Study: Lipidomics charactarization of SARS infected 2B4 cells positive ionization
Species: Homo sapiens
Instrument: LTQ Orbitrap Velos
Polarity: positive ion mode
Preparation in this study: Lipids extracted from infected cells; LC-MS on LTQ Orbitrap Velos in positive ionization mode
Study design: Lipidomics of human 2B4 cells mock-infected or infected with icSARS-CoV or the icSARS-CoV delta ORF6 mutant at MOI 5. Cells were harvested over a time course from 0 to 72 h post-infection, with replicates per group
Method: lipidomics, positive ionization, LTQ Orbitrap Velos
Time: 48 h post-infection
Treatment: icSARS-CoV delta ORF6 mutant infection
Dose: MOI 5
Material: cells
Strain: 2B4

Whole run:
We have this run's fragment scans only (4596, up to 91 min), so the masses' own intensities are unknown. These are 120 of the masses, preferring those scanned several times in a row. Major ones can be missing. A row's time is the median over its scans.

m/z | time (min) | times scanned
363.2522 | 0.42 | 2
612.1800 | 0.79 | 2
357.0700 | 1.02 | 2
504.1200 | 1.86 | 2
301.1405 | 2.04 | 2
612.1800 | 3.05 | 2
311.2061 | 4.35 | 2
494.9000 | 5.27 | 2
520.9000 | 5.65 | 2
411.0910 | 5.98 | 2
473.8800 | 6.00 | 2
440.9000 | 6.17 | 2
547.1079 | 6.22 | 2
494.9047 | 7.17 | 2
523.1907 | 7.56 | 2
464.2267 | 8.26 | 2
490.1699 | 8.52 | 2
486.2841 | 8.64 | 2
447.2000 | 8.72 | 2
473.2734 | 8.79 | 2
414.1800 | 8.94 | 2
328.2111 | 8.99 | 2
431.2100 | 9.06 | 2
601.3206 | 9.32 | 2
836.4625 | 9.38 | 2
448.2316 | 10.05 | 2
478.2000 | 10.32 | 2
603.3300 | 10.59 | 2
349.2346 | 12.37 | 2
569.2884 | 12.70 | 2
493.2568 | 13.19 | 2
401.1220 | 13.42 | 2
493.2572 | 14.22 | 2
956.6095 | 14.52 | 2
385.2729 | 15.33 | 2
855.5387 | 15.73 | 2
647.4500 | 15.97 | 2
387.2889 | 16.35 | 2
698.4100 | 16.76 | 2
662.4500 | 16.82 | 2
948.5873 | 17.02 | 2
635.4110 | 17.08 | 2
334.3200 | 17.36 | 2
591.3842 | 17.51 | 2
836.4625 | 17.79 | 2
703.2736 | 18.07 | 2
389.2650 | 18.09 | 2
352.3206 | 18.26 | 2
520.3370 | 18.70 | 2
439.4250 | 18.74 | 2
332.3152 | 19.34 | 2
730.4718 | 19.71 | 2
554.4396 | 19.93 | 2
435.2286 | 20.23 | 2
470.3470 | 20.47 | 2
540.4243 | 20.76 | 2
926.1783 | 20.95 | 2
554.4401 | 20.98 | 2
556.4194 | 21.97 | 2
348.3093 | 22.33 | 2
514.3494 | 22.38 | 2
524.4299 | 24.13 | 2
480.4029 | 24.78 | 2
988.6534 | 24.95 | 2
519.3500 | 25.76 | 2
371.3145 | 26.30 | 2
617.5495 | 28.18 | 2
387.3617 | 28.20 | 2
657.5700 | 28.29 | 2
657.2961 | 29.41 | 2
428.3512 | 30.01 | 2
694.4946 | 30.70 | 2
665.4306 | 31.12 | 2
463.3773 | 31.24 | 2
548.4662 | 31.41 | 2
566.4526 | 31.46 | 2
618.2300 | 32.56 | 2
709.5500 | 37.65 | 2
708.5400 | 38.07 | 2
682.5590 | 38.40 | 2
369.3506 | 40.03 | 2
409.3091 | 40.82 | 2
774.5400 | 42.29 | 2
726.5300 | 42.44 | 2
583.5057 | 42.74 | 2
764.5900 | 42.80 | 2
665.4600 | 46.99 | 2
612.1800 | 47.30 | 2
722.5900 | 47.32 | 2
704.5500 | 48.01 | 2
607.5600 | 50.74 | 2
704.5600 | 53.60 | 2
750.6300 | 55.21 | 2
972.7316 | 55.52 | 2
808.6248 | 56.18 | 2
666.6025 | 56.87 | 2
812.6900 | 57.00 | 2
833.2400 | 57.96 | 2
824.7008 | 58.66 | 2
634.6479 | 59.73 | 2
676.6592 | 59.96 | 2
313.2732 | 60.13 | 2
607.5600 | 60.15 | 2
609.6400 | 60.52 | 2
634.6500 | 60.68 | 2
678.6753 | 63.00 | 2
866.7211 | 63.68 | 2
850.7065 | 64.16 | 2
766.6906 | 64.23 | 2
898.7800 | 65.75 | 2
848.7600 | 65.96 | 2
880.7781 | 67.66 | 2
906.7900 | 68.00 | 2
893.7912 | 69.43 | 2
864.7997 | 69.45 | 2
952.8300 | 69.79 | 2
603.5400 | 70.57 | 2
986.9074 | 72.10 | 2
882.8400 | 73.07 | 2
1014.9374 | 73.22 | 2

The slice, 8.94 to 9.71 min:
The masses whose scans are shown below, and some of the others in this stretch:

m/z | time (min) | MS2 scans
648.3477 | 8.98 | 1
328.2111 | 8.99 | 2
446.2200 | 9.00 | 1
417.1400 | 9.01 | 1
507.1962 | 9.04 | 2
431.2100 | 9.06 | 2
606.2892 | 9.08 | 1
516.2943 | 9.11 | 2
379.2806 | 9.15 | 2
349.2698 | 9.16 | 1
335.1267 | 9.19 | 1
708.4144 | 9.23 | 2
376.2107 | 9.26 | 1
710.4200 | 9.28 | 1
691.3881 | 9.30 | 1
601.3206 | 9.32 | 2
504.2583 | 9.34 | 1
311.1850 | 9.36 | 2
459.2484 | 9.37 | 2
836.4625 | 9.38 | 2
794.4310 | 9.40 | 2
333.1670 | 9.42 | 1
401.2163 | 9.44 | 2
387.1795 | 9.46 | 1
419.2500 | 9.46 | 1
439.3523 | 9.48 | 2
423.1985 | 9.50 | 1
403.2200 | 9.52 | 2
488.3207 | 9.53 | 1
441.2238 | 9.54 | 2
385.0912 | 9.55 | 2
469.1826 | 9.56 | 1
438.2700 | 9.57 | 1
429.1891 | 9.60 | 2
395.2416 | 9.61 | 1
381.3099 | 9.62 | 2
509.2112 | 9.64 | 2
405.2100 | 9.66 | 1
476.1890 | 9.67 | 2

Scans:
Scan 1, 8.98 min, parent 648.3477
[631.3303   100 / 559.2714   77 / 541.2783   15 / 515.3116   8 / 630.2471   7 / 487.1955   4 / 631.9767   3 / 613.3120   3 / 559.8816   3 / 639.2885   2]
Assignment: Ion formula C33H50N3O10+; adduct and structure open. A better scan would help confirm this.

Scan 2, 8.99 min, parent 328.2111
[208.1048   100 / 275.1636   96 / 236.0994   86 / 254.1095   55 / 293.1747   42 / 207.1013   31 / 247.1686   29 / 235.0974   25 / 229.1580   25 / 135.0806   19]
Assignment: Likely formula C17H26O5 ([M+NH4]+, ion C17H30NO5+).

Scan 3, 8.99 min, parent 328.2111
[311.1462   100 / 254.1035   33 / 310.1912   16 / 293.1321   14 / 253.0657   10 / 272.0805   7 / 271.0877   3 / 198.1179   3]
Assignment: Ion formula C17H30NO5+; adduct and structure open. A better scan would help confirm this. Much of the strong signal is not assigned to this ion.

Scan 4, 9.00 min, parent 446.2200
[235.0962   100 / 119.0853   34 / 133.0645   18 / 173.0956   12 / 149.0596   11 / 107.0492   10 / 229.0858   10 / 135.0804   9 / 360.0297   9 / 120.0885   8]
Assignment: By mass alone: 135.0804 C9H11O+, 119.0853 C9H11+, 107.0492 C7H7O+. No formula scored well. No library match.

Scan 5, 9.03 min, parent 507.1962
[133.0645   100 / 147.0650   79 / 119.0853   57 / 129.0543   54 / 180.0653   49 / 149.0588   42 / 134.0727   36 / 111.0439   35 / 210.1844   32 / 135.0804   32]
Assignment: By mass alone: 135.0804 C9H11O+, 119.0853 C9H11+, 111.0439 C6H7O2+. Candidate ion formulas, none certain: C24H31N2O10+ 0.26. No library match.

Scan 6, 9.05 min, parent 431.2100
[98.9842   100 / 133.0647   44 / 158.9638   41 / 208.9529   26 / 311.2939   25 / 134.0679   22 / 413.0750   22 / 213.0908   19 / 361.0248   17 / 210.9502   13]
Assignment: No formula scored well. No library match.

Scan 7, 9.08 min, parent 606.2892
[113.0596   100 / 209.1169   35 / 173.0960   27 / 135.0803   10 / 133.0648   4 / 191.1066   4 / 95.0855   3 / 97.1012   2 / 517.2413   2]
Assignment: Likely formula C31H40O11 ([M+NH4]+, ion C31H44NO11+).
Fragment ions: 209.1169: C12H17O3+; 173.0960: C12H13O+; 135.0803: C9H11O+; 133.0648: C9H9O+; 113.0596: C6H9O2+

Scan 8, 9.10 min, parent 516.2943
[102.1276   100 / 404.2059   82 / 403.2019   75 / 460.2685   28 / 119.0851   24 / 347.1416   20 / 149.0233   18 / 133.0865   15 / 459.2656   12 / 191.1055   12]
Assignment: By mass alone: 133.0865 C6H13O3+, 119.0851 C9H11+, 102.1276 C6H16N+. No formula scored well. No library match.

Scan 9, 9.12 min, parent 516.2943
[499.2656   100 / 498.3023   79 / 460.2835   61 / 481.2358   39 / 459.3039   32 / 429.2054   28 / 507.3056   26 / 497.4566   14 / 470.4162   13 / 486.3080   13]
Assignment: Best ion formula, uncertain: C29H42NO7+. Much of the strong signal is not assigned to this ion.

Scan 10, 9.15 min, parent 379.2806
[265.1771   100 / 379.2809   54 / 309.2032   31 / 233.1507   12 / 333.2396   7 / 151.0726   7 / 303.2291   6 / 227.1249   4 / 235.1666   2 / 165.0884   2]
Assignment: No formula scored well. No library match.

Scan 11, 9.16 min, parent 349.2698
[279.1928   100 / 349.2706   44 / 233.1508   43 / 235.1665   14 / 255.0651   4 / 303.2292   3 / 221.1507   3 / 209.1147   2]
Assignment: Candidate ion formulas, none certain: C20H38NaO3+ 0.16. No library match.

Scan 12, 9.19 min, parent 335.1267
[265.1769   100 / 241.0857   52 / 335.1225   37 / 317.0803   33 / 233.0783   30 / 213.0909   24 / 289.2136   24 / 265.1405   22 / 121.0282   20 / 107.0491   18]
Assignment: Best ion formula, uncertain: C21H19O4+.

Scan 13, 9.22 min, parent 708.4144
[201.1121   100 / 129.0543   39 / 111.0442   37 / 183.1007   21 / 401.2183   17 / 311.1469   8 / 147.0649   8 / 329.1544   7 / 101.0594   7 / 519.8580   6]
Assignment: Likely formula C34H58O14 ([M+NH4]+, ion C34H62NO14+).
Fragment ions: 401.2183: C20H33O8+; 329.1544: C23H21O2+; 201.1121: C10H17O4+; 183.1007: C10H15O3+; 147.0649: C6H11O4+; 129.0543: C6H9O3+; 111.0442: C6H7O2+; 101.0594: C5H9O2+
Structure candidates for C34H58O14 [M+NH4]+, most likely first: O=C(CCCCC(=O)OCCCCOC(=O)CCCCC(=O)OCCCCOC(=O)CCCCC(=O)OCCCCO)OCCCCO (in silico) 14%; not listed 86%

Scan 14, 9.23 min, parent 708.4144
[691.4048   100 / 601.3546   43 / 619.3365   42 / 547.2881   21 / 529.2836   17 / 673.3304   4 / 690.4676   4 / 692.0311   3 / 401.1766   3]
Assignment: Ion formula C34H62NO14+; adduct and structure open. A better scan would help confirm this.

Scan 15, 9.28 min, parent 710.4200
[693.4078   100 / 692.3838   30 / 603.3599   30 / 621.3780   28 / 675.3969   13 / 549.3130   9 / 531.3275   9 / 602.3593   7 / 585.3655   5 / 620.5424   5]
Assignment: Best ion formula, uncertain: C34H62NO14+. The selected precursor is its M+2 isotope peak.

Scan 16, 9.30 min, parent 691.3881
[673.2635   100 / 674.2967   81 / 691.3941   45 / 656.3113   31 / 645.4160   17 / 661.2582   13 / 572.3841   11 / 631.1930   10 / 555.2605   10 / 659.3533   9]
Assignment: Best ion formula, uncertain: C34H59O14+. Another ion of the same compound would help confirm this. Much of the strong signal is not assigned to this ion.

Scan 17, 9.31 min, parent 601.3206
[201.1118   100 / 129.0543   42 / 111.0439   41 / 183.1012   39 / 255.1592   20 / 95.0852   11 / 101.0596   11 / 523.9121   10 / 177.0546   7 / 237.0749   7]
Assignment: Likely (AA-BD)3 cyclic, O=C1CCCCC(=O)OCCCCOC(=O)CCCCC(=O)OCCCCOC(=O)CCCCC(=O)OCCCCO1 or a close isomer (C30H48O12, [M+H]+).
Fragment ions: 255.1592: C14H23O4+; 237.0749: C12H13O5+; 201.1118: C10H17O4+; 183.1012: C10H15O3+; 177.0546: C10H9O3+; 129.0543: C6H9O3+; 111.0439: C6H7O2+; 101.0596: C5H9O2+; 95.0852: C7H11+
Structure candidates for C30H48O12 [M+H]+, most likely first: (AA-BD)3 cyclic, O=C1CCCCC(=O)OCCCCOC(=O)CCCCC(=O)OCCCCOC(=O)CCCCC(=O)OCCCCO1 39%; not listed 61%

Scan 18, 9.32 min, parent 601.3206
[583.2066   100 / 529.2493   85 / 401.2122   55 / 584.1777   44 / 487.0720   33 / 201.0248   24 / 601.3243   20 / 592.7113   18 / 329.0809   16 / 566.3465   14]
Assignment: Ion formula C30H49O12+; adduct and structure open. A better scan would help confirm this. Much of the strong signal is not assigned to this ion.

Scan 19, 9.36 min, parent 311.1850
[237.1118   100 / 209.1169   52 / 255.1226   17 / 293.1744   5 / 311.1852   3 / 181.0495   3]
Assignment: Likely formula C17H26O5 ([M+H]+, ion C17H27O5+).
Fragment ions: 311.1852: precursor; 293.1744: C17H25O4+ loss of H2O; 255.1226: C13H19O5+ loss of C4H8; 237.1118: C13H17O4+ loss of C4H10O; 209.1169: C12H17O3+

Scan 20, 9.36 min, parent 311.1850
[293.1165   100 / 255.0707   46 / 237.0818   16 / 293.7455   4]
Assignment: Best ion formula, uncertain: C17H27O5+. A better scan would help confirm this. Much of the strong signal is not assigned to this ion.

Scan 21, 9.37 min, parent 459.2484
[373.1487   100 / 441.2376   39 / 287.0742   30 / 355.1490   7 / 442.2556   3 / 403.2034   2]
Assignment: Ion formula C25H35N2O6+; adduct and structure open. A better scan would help confirm this.

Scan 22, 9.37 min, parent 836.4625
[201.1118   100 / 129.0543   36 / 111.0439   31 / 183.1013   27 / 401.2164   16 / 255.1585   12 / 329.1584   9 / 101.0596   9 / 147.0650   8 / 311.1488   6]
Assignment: Likely formula C40H66O17 ([M+NH4]+, ion C40H70NO17+).
Fragment ions: 401.2164: C20H33O8+; 329.1584: C16H25O7+; 311.1488: C16H23O6+; 255.1585: C14H23O4+; 201.1118: C10H17O4+; 183.1013: C10H15O3+; 147.0650: C6H11O4+; 129.0543: C6H9O3+; 111.0439: C6H7O2+; 101.0596: C5H9O2+
Structure candidates for C40H66O17 [M+NH4]+, most likely first: O=C(O)CCCCC(=O)OCCCCOC(=O)CCCCC(=O)OCCCCOC(=O)CCCCC(=O)OCCCCOC(=O)CCCCC(=O)OCCCCO (in silico) 20%; not listed 80%

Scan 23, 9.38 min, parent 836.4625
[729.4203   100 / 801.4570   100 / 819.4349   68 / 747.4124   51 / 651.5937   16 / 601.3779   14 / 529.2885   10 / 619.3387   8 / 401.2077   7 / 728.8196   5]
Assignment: Best ion formula, uncertain: C40H70NO17+. A better scan would help confirm this.

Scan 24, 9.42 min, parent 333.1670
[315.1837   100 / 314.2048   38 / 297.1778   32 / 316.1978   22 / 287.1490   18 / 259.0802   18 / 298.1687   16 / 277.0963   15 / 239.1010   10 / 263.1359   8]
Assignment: Elutes with scan 19, and together they fit one molecule, C17H26O5, as [M+H]+ there and [M+Na]+ here. So this ion is probably C17H26NaO5+.

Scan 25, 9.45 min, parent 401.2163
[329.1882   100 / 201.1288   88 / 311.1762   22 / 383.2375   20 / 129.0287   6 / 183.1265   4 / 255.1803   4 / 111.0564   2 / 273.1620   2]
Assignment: Ion formula C20H33O8+; adduct and structure open. A better scan would help confirm this. Much of the strong signal is not assigned to this ion.

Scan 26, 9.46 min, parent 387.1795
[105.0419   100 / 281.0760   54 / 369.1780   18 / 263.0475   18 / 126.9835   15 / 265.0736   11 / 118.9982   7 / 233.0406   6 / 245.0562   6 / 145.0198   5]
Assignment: Best ion formula, uncertain: C22H27O6+. A better scan would help confirm this. Much of the strong signal is not assigned to this ion.

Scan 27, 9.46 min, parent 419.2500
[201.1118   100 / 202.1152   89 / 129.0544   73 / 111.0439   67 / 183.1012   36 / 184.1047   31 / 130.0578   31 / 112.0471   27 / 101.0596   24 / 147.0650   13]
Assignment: By mass alone: 129.0544 C6H9O3+, 111.0439 C6H7O2+, 101.0596 C5H9O2+. No formula scored well. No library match.

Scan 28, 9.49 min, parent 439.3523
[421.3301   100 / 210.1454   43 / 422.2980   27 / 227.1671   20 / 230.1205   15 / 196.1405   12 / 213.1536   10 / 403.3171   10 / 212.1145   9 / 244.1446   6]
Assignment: Ion formula C25H47N2O4+; adduct and structure open. A better scan would help confirm this. Much of the strong signal is not assigned to this ion.

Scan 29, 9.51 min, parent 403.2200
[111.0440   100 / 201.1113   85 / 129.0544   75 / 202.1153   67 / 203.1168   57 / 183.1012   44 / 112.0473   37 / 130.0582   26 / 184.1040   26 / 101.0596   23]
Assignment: Probably not a sample metabolite as such: magnesium adduct ion, MgC16H35N4O4S+.

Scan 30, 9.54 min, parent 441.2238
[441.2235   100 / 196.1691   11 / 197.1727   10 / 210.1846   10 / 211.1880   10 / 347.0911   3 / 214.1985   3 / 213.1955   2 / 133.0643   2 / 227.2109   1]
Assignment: Best ion formula, uncertain: C24H34NaO6+. A better scan would help confirm this.

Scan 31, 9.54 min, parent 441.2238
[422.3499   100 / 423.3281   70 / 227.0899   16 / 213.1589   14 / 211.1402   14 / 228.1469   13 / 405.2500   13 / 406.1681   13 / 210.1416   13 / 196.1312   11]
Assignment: Best ion formula, uncertain: C24H34NaO6+. A better scan would help confirm this. Much of the strong signal is not assigned to this ion.

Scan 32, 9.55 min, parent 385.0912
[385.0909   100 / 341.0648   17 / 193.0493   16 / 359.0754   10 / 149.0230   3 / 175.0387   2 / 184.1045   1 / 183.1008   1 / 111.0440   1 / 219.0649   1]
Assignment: Best ion formula, uncertain: C20H17O8+.
Fragment ions: 385.0909: precursor; 359.0754: C18H15O8+ loss of C2H2; 341.0648: C18H13O7+ loss of C2H4O; 219.0649: C12H11O4+; 193.0493: C10H9O4+; 175.0387: C10H7O3+; 149.0230: C8H5O3+; 111.0440: C6H7O2+

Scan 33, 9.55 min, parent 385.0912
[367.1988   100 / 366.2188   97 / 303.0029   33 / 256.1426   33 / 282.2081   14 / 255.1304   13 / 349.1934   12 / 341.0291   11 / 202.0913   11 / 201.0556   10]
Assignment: Best ion formula, uncertain: C20H17O8+. A better scan would help confirm this. Much of the strong signal is not assigned to this ion.

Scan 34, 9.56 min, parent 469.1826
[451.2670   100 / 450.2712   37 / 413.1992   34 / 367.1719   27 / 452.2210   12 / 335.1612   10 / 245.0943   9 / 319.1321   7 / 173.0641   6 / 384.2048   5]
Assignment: Best ion formula, uncertain: C24H30NaO8+. Much of the strong signal is not assigned to this ion.

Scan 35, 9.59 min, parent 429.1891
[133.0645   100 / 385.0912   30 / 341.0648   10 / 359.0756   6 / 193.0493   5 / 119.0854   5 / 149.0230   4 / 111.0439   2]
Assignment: Likely formula C24H28O7 ([M+H]+, ion C24H29O7+).
Fragment ions: 193.0493: C10H9O4+; 133.0645: C9H9O+; 119.0854: C9H11+

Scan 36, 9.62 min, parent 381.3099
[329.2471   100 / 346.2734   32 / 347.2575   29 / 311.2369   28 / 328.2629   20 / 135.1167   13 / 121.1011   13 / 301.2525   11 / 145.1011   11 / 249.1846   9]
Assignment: Precursor loses H2O + NH3 to 346.2734. By mass alone: 145.1011 C11H13+, 135.1167 C10H15+, 121.1011 C9H13+. Candidate ion formulas, none certain: C22H41N2O3+ 0.16. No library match.

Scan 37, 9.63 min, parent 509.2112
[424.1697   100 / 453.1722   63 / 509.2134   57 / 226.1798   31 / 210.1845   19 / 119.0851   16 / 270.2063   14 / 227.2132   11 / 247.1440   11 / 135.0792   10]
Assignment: By mass alone: 119.0851 C9H11+. No formula scored well. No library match.

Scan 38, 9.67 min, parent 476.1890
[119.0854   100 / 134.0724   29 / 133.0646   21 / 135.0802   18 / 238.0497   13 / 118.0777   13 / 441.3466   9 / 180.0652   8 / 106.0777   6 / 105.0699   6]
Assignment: By mass alone: 135.0802 C9H11O+, 119.0854 C9H11+, 105.0699 C8H9+. Candidate ion formulas, none certain: C24H30NO9+ 0.43. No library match.

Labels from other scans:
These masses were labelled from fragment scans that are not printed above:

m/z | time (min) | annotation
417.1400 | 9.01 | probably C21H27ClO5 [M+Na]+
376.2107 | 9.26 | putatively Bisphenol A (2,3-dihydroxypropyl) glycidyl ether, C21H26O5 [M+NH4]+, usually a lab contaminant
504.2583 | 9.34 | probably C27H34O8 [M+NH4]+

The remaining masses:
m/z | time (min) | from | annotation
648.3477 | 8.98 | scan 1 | probably C33H50N3O10+
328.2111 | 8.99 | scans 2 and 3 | probably C17H26O5 [M+NH4]+
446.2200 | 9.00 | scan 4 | unknown
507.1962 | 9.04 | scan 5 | unknown
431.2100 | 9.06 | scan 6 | unknown
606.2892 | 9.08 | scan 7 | probably C31H40O11 [M+NH4]+
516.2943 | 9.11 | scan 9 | tentatively C29H42NO7+ (the spectrum may be mixed)
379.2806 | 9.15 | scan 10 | unknown
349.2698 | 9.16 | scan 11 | unknown
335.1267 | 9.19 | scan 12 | tentatively C21H19O4+
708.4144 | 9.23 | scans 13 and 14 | probably C34H58O14 [M+NH4]+
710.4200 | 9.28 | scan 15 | perhaps an isotope peak of C34H62NO14+
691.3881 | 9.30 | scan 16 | tentatively C34H59O14+ (the spectrum may be mixed)
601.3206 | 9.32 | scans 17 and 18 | likely (AA-BD)3 cyclic or an isomer, C30H48O12 [M+H]+, usually a lab contaminant
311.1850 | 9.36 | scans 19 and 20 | probably C17H26O5 [M+H]+
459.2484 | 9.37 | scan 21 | probably C25H35N2O6+
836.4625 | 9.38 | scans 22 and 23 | probably C40H66O17 [M+NH4]+
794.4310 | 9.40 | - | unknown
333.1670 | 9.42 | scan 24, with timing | probably [M+Na]+ of the molecule that gives 311.1850 (C17H26O5)
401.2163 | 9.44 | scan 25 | probably C20H33O8+ (the spectrum may be mixed)
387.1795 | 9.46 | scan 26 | tentatively C22H27O6+ (the spectrum may be mixed)
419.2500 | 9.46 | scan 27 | unknown
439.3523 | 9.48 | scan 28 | probably C25H47N2O4+ (the spectrum may be mixed)
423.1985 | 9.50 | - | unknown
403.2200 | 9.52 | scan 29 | probably a magnesium adduct ion
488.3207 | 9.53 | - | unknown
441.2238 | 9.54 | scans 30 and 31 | tentatively C24H34NaO6+
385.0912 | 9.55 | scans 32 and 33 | tentatively C20H17O8+
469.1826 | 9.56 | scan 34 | tentatively C24H30NaO8+ (the spectrum may be mixed)
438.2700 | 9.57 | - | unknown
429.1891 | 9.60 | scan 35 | probably C24H28O7 [M+H]+
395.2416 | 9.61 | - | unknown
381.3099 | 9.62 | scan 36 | unknown
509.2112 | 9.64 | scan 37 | unknown
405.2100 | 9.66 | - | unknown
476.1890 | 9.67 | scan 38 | unknown

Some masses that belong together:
- At 9.36 min, 2 masses probably come from one molecule, C17H26O5: 311.1850 [M+H]+ and 333.1670 [M+Na]+.